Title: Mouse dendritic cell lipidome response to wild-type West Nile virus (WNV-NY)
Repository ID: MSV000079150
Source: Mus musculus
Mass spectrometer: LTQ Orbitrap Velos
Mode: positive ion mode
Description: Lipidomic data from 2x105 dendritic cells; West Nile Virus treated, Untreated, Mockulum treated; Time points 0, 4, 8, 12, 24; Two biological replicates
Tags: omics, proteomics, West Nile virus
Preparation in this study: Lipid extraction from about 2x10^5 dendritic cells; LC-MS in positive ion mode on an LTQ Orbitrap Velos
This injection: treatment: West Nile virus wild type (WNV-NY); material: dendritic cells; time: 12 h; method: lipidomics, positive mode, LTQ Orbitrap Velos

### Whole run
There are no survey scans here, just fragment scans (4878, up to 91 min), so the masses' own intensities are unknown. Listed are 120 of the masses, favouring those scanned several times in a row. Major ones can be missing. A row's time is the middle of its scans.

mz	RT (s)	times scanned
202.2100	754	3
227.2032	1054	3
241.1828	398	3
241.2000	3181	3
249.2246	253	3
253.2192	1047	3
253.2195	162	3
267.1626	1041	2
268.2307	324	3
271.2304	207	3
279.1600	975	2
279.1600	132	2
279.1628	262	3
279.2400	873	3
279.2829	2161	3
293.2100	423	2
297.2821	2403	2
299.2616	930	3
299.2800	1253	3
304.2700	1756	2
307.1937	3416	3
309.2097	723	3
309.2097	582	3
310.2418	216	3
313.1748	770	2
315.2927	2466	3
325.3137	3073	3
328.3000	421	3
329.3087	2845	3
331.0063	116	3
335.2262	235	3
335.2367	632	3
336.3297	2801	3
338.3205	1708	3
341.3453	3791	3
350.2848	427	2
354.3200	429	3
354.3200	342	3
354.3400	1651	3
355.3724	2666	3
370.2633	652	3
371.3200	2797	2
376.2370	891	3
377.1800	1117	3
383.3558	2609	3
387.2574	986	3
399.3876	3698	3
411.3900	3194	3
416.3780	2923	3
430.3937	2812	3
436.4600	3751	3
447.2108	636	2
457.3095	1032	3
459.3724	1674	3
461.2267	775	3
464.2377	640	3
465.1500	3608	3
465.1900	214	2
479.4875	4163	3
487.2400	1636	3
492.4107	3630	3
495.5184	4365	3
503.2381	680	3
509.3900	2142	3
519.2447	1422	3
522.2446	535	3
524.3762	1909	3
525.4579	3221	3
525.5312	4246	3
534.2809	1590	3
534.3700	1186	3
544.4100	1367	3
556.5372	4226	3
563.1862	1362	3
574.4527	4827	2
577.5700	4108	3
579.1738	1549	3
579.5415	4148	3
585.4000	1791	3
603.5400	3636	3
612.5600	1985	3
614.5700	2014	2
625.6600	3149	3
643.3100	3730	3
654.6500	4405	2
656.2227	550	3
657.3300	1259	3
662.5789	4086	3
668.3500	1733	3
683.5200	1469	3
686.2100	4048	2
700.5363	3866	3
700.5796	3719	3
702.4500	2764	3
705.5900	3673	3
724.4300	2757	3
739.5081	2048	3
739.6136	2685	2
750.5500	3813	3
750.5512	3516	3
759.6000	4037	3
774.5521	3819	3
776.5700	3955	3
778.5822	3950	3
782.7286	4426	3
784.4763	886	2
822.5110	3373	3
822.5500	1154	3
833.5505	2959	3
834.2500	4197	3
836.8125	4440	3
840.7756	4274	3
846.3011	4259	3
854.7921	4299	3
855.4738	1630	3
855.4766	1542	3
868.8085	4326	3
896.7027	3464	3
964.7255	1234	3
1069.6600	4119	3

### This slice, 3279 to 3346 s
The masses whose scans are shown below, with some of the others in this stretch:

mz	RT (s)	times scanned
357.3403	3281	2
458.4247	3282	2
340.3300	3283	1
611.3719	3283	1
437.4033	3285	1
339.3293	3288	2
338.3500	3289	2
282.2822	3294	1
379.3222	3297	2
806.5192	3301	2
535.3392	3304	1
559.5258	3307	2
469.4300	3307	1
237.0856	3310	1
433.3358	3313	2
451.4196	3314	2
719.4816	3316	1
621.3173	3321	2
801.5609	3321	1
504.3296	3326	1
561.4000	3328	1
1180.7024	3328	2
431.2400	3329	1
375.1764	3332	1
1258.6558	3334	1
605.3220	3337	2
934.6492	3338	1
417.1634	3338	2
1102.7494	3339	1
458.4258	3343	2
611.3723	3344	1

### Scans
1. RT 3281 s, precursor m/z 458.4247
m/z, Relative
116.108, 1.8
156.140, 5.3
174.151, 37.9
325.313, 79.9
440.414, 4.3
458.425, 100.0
Ion C27H56NO4+, likely [M+H]+ of C27H55NO4; structure open. This scan alone may not settle the call.
Peak formulas, by exact mass: 156.140 = C9H18NO+ | 174.151 = C9H20NO2+ | 325.313 = C21H41O2+ loss of C6H15NO2 | 440.414 = C27H54NO3+ loss of H2O | 458.425 = C27H56NO4+ (precursor)

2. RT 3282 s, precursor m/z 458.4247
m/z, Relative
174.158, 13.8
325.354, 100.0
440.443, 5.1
The ion is C27H56NO4+. This scan alone may not settle the call.

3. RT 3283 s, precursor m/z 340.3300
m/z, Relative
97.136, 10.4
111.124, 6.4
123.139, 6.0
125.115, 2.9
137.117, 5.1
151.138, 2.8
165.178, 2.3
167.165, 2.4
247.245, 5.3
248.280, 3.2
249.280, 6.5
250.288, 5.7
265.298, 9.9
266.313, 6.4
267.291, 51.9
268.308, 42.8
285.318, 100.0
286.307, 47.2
Best ion formula, uncertain: C22H43O2+. What was isolated is the M+1 isotope of that ion.

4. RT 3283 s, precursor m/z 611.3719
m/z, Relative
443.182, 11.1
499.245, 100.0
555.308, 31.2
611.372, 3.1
Best ion formula, uncertain: C40H52O3P+.
Chance of each structure for C40H51O3P [M+H]+: 0.10 CC(C)(C)c1ccc(OP(Oc2ccc(-c3ccccc3)cc2)Oc2ccc(C(C)(C)C)cc2C(C)(C)C)c(C(C)(C)C)c1 (in silico) | 0.90 not listed
Peak formulas, by exact mass: 443.182 = C28H28O3P+ loss of C12H24 | 499.245 = C32H36O3P+ loss of C8H16 | 555.308 = C36H44O3P+ loss of C4H8 | 611.372 = C40H52O3P+ (precursor)

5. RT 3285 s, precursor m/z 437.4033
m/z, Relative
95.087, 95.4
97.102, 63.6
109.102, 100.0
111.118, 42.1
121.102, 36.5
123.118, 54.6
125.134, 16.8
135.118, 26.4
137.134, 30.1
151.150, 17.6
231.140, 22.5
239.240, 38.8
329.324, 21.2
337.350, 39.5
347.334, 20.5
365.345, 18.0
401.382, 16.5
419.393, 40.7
Best ion formula, uncertain: C28H53O3+.
Peak formulas, by exact mass: 95.087 = C7H11+ | 97.102 = C7H13+ | 109.102 = C8H13+ | 111.118 = C8H15+ | 121.102 = C9H13+ | 123.118 = C9H15+ | 125.134 = C9H17+ | 135.118 = C10H15+ | 137.134 = C10H17+ | 151.150 = C11H19+ | 239.240 = C16H31O+ loss of C12H22O2 | 337.350 = C23H45O+ loss of C5H8O2 | 347.334 = C24H43O+ loss of C4H10O2 | 365.345 = C24H45O2+ loss of C4H8O | 401.382 = C28H49O+ loss of 2 H2O | 419.393 = C28H51O2+ loss of H2O

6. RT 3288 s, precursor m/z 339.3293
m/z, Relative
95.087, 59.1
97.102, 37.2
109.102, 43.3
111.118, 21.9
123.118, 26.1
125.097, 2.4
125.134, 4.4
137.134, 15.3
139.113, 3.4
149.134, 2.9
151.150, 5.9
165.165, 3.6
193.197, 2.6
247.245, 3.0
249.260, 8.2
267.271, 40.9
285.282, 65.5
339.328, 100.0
The ion is C22H43O2+.
Peak formulas, by exact mass: 95.087 = C7H11+ | 97.102 = C7H13+ | 109.102 = C8H13+ | 111.118 = C8H15+ | 123.118 = C9H15+ | 125.134 = C9H17+ | 137.134 = C10H17+ | 139.113 = C9H15O+ | 149.134 = C11H17+ | 151.150 = C11H19+ loss of C11H24O2 | 165.165 = C12H21+ loss of C10H22O2 | 249.260 = C18H33+ loss of C4H10O2 | 267.271 = C18H35O+ loss of C4H8O | 285.282 = C18H37O2+ loss of C4H6 | 339.328 = C22H43O2+ (precursor)

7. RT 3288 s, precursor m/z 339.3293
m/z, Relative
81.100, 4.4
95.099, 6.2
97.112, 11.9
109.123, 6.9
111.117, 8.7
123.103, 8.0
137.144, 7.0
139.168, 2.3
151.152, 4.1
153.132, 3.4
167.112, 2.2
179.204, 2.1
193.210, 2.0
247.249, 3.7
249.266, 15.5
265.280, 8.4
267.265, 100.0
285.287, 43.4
The ion is C22H43O2+. This scan alone may not settle the call. Some main peaks are unassigned, so the spectrum may be mixed.

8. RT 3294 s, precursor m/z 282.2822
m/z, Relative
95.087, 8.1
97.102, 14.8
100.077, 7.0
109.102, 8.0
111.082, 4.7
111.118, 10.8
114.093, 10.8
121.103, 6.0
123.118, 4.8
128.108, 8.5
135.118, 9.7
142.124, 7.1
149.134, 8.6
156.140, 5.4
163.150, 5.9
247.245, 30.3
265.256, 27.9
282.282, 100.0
Tentatively the lipid FA 18:1 amide (C18H35NO, [M+H]+).
Peak formulas, by exact mass: 95.087 = C7H11+ loss of C11H25NO | 97.102 = C7H13+ loss of C11H23NO | 100.077 = C5H10NO+ loss of C13H26 | 109.102 = C8H13+ loss of C10H23NO | 111.082 = C7H11O+ loss of C11H25N | 111.118 = C8H15+ loss of C10H21NO | 114.093 = C6H12NO+ loss of C12H24 | 121.103 = C9H13+ | 123.118 = C9H15+ loss of C9H21NO | 128.108 = C7H14NO+ loss of C11H22 | 135.118 = C10H15+ | 142.124 = C8H16NO+ loss of C10H20 | 149.134 = C11H17+ | 156.140 = C9H18NO+ loss of C9H18 | 247.245 = C18H31+ loss of H2O + NH3 | 265.256 = C18H33O+ loss of NH3 | 282.282 = C18H36NO+ (precursor)

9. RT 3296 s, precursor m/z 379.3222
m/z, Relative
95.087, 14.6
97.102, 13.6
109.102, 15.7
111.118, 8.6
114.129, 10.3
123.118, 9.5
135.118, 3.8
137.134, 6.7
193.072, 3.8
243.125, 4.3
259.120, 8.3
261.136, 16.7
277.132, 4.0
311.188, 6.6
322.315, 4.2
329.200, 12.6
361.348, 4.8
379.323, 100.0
By mass alone: 114.129 C7H16N+, 111.118 C8H15+, 97.102 C7H13+.

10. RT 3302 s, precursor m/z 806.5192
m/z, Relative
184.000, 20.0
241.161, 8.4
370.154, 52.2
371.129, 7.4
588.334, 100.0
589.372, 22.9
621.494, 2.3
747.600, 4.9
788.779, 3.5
Ion C48H69N3NaO6+, likely [M+Na]+ of C48H69N3O6; structure open. Class: Benzene and substituted derivatives. This scan alone may not settle the call.

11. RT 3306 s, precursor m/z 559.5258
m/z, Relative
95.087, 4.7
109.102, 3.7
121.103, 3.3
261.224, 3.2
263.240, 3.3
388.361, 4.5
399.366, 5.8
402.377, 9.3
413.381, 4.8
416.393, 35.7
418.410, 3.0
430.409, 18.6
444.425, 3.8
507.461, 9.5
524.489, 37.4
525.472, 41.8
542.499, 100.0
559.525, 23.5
Best ion formula, uncertain: C36H67N2O2+.
Peak formulas, by exact mass: 95.087 = C7H11+ | 388.361 = C26H46NO+ loss of C10H21NO | 399.366 = C28H47O+ loss of C8H20N2O | 402.377 = C27H48NO+ loss of C9H19NO | 413.381 = C29H49O+ loss of C7H18N2O | 416.393 = C28H50NO+ loss of C8H17NO | 430.409 = C29H52NO+ loss of C7H15NO | 524.489 = C36H62NO+ loss of H2O + NH3 | 542.499 = C36H64NO2+ loss of NH3 | 559.525 = C36H67N2O2+ (precursor)

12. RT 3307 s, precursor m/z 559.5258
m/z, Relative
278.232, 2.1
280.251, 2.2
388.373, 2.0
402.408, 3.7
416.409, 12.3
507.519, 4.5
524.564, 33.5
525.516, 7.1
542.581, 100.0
Best ion formula, uncertain: C36H67N2O2+. This scan alone may not settle the call. Some main peaks are unassigned, so the spectrum may be mixed.

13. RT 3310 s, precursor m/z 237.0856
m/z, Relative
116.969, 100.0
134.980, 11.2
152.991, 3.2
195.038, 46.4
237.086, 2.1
Likely calcium adduct ion: CaC8H21O3S+.

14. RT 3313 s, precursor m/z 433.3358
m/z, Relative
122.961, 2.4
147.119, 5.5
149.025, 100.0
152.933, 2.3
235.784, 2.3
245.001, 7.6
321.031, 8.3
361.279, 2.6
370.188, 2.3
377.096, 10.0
Best ion formula, uncertain: C25H46NaO4+. Another ion of the same compound would help confirm this. Some main peaks are unassigned, so the spectrum may be mixed.

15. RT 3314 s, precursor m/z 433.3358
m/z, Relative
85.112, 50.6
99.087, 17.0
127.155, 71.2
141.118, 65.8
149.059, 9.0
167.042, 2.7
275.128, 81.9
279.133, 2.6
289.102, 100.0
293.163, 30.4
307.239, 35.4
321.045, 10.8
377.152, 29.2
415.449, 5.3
Best ion formula, uncertain: C25H46NaO4+. Another ion of the same compound would help confirm this. Some main peaks are unassigned, so the spectrum may be mixed.

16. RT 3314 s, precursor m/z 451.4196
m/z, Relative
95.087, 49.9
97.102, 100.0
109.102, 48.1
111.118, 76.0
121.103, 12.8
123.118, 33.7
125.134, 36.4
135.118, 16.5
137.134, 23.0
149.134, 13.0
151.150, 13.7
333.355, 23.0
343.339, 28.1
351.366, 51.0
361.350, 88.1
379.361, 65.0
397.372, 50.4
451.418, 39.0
The ion is C29H55O3+.
Peak formulas, by exact mass: 95.087 = C7H11+ | 97.102 = C7H13+ | 109.102 = C8H13+ | 111.118 = C8H15+ | 121.103 = C9H13+ | 123.118 = C9H15+ | 125.134 = C9H17+ | 135.118 = C10H15+ | 137.134 = C10H17+ | 149.134 = C11H17+ | 151.150 = C11H19+ | 333.355 = C24H45+ loss of C5H10O3 | 351.366 = C24H47O+ loss of C5H8O2 | 361.350 = C25H45O+ loss of C4H10O2 | 379.361 = C25H47O2+ loss of C4H8O | 397.372 = C25H49O3+ loss of C4H6 | 451.418 = C29H55O3+ (precursor)

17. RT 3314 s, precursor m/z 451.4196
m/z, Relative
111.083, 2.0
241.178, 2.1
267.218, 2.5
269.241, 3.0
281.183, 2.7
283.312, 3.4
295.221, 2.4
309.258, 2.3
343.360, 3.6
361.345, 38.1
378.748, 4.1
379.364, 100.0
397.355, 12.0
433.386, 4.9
The ion is C29H55O3+. This scan alone may not settle the call.
Peak formulas, by exact mass: 379.364 = C25H47O2+ loss of C4H8O

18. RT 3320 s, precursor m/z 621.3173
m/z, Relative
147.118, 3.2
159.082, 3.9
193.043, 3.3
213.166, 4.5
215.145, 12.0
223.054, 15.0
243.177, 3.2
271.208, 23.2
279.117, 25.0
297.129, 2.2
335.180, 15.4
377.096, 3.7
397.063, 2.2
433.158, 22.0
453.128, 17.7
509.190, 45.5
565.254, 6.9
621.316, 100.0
Ion C33H51O7P2+, likely [M+H]+ of C33H50O7P2; structure open. Class: Benzene and substituted derivatives.
Peak formulas, by exact mass: 147.118 = C11H15+ | 159.082 = C11H11O+ | 213.166 = C16H21+ | 215.145 = C15H19O+ | 243.177 = C17H23O+ | 271.208 = C19H27O+ | 377.096 = C15H23O7P2+ | 397.063 = C17H19O7P2+ | 433.158 = C19H31O7P2+ loss of C14H20 | 453.128 = C21H27O7P2+ loss of C12H24 | 509.190 = C25H35O7P2+ loss of C8H16 | 565.254 = C29H43O7P2+ loss of C4H8 | 621.316 = C33H51O7P2+ (precursor)

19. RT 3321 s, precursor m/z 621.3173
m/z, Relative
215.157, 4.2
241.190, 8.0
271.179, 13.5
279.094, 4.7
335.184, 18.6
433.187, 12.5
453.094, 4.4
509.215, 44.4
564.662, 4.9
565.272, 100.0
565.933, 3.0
The ion is C33H51O7P2+. This scan alone may not settle the call. Some main peaks are unassigned, so the spectrum may be mixed.

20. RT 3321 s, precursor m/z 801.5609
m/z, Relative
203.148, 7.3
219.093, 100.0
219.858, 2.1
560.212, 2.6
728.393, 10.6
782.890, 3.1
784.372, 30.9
Ion C48H73N4O6+, likely [M+NH4]+ of C48H69N3O6; structure open. Another ion of the same compound would help confirm this.

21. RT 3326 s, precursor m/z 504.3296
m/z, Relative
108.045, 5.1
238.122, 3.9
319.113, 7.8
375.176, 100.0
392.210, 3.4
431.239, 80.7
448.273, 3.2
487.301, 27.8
Best ion formula, uncertain: C29H47NO4P+.
Chance of each structure for C29H43O4P [M+NH4]+: 0.47 CC(C)(C)c1cc2c(c(C(C)(C)C)c1)OP(=O)(O)Oc1c(cc(C(C)(C)C)cc1C(C)(C)C)C2 | 0.53 not listed
Peak formulas, by exact mass: 319.113 = C17H20O4P+ loss of C12H27N | 375.176 = C21H28O4P+ loss of C8H19N | 431.239 = C25H36O4P+ loss of C4H11N | 487.301 = C29H44O4P+ loss of NH3

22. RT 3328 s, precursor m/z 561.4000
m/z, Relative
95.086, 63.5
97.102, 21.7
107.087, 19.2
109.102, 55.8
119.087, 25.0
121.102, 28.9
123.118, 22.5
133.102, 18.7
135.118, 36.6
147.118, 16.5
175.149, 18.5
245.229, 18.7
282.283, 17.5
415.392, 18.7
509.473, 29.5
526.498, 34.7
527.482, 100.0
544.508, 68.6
By mass alone: 97.102 C7H13+.

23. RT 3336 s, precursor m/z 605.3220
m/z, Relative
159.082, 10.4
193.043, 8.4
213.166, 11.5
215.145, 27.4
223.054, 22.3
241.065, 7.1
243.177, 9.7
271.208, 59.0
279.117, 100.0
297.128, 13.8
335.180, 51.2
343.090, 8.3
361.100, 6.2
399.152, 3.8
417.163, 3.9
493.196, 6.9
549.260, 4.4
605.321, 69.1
Bis (2,4-di-tert-butylphenyl) pentaerythritol diphosphite, CC(C)(C)c1ccc(OP2OCC3(CO2)COP(Oc2ccc(C(C)(C)C)cc2C(C)(C)C)OC3)c(C(C)(C)C)c1 or a close isomer (C33H50O6P2, [M+H]+). Class: Benzene and substituted derivatives.
Chance of each structure for C33H50O6P2 [M+H]+: 0.41 Bis (2,4-di-tert-butylphenyl) pentaerythritol diphosphite, CC(C)(C)c1ccc(OP2OCC3(CO2)COP(Oc2ccc(C(C)(C)C)cc2C(C)(C)C)OC3)c(C(C)(C)C)c1 | 0.59 not listed
Peak formulas, by exact mass: 159.082 = C11H11O+ | 213.166 = C16H21+ | 215.145 = C15H19O+ | 243.177 = C17H23O+ | 271.208 = C19H27O+ | 343.090 = C15H21O5P2+ | 361.100 = C15H23O6P2+ | 493.196 = C25H35O6P2+ loss of C8H16 | 549.260 = C29H43O6P2+ loss of C4H8 | 605.321 = C33H51O6P2+ (precursor)

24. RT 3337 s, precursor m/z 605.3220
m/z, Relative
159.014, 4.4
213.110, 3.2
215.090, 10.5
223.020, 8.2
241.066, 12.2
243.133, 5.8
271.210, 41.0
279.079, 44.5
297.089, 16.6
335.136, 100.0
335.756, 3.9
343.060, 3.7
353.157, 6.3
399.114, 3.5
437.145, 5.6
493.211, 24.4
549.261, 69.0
Likely Bis (2,4-di-tert-butylphenyl) pentaerythritol diphosphite, CC(C)(C)c1ccc(OP2OCC3(CO2)COP(Oc2ccc(C(C)(C)C)cc2C(C)(C)C)OC3)c(C(C)(C)C)c1 (C33H50O6P2, [M+H]+). This scan alone may not settle the call.
Chance of each structure for C33H50O6P2 [M+H]+: 0.73 Bis (2,4-di-tert-butylphenyl) pentaerythritol diphosphite, CC(C)(C)c1ccc(OP2OCC3(CO2)COP(Oc2ccc(C(C)(C)C)cc2C(C)(C)C)OC3)c(C(C)(C)C)c1 | 0.27 not listed
Peak formulas, by exact mass: 215.090 = C17H11+ | 271.210 = C19H27O+ | 549.261 = C29H43O6P2+ loss of C4H8

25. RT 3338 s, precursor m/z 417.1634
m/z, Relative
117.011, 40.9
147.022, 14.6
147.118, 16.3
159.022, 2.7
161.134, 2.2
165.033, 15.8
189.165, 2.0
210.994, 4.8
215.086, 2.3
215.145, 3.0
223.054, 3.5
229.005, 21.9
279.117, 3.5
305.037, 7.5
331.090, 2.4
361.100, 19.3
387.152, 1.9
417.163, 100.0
Tentatively CC(C)(C)c1ccc(OP2OCC3(COP(O)OC3)CO2)c(C(C)(C)C)c1 or a related isomer (C19H30O6P2, [M+H]+).
Chance of each structure for C19H30O6P2 [M+H]+: 0.35 CC(C)(C)c1ccc(OP2OCC3(COP(O)OC3)CO2)c(C(C)(C)C)c1 | 0.03 CC(C)(C)c1cccc(C(C)(C)C)c1OP1OCC2(COP(O)OC2)CO1 (in silico) | 0.62 not listed
Peak formulas, by exact mass: 147.022 = C5H8O3P+ | 147.118 = C11H15+ | 159.022 = C6H8O3P+ | 161.134 = C12H17+ | 189.165 = C14H21+ | 210.994 = C5H9O5P2+ | 215.145 = C15H19O+ | 305.037 = C11H15O6P2+ loss of C8H16 | 331.090 = C14H21O5P2+ loss of C5H10O | 361.100 = C15H23O6P2+ loss of C4H8 | 387.152 = C18H29O5P2+ loss of CH2O | 417.163 = C19H31O6P2+ (precursor)

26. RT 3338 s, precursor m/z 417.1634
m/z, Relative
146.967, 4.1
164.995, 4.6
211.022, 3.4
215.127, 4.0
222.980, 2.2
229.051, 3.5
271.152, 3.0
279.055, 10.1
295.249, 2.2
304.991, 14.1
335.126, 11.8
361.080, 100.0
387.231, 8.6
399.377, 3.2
The ion is C19H31O6P2+. This scan alone may not settle the call. Some main peaks are unassigned, so the spectrum may be mixed.

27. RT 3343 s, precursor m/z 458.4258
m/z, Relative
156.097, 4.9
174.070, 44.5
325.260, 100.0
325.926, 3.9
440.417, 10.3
The ion is C27H56NO4+. This scan alone may not settle the call. Some main peaks are unassigned, so the spectrum may be mixed.

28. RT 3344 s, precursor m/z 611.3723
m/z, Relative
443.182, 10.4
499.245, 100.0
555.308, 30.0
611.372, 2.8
Best ion formula, uncertain: C40H52O3P+.
Chance of each structure for C40H51O3P [M+H]+: 0.10 CC(C)(C)c1ccc(OP(Oc2ccc(-c3ccccc3)cc2)Oc2ccc(C(C)(C)C)cc2C(C)(C)C)c(C(C)(C)C)c1 (in silico) | 0.90 not listed
Peak formulas, by exact mass: 443.182 = C28H28O3P+ loss of C12H24 | 499.245 = C32H36O3P+ loss of C8H16 | 555.308 = C36H44O3P+ loss of C4H8 | 611.372 = C40H52O3P+ (precursor)

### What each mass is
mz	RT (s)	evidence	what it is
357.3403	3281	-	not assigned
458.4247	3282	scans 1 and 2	probably C27H55NO4 [M+H]+
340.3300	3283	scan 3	perhaps an isotope peak of C22H43O2+
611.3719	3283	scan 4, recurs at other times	tentatively C40H52O3P+ (perhaps background, or a peak's tail)
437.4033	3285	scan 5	tentatively C28H53O3+
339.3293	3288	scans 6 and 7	C22H43O2+
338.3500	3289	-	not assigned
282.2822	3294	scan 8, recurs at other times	tentatively FA 18:1 amide, C18H35NO [M+H]+, usually a lab contaminant (perhaps background, or a peak's tail)
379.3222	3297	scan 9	not assigned
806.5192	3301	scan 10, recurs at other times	probably C48H69N3O6 [M+Na]+ (perhaps background, or a peak's tail)
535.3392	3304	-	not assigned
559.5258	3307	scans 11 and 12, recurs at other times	tentatively C36H67N2O2+ (perhaps background, or a peak's tail)
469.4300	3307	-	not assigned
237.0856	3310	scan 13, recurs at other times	probably a calcium adduct ion (perhaps background, or a peak's tail)
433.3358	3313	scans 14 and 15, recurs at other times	tentatively C25H46NaO4+ (the spectrum may be mixed) (perhaps background, or a peak's tail)
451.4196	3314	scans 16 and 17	C29H55O3+
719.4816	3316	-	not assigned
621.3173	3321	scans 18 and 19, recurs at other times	probably C33H50O7P2 [M+H]+ (perhaps background, or a peak's tail)
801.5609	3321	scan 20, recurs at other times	probably C48H69N3O6 [M+NH4]+ (perhaps background, or a peak's tail)
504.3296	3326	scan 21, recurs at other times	tentatively C29H47NO4P+ (perhaps background, or a peak's tail)
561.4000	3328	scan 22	not assigned
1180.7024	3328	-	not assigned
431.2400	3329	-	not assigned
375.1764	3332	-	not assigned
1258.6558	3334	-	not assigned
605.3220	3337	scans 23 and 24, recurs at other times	Bis (2,4-di-tert-butylphenyl) pentaerythritol diphosphite or an isomer, C33H50O6P2 [M+H]+, usually a lab contaminant (perhaps background, or a peak's tail)
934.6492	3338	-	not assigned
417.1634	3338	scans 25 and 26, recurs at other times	tentatively CC(C)(C)c1ccc(OP2OCC3(COP(O)OC3)CO2)c(C(C)(C)C)c1 or an isomer, C19H30O6P2 [M+H]+, usually a lab contaminant (perhaps background, or a peak's tail)
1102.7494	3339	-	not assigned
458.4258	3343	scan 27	probably C27H56NO4+ (the spectrum may be mixed)
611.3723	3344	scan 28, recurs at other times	tentatively C40H52O3P+ (perhaps background, or a peak's tail)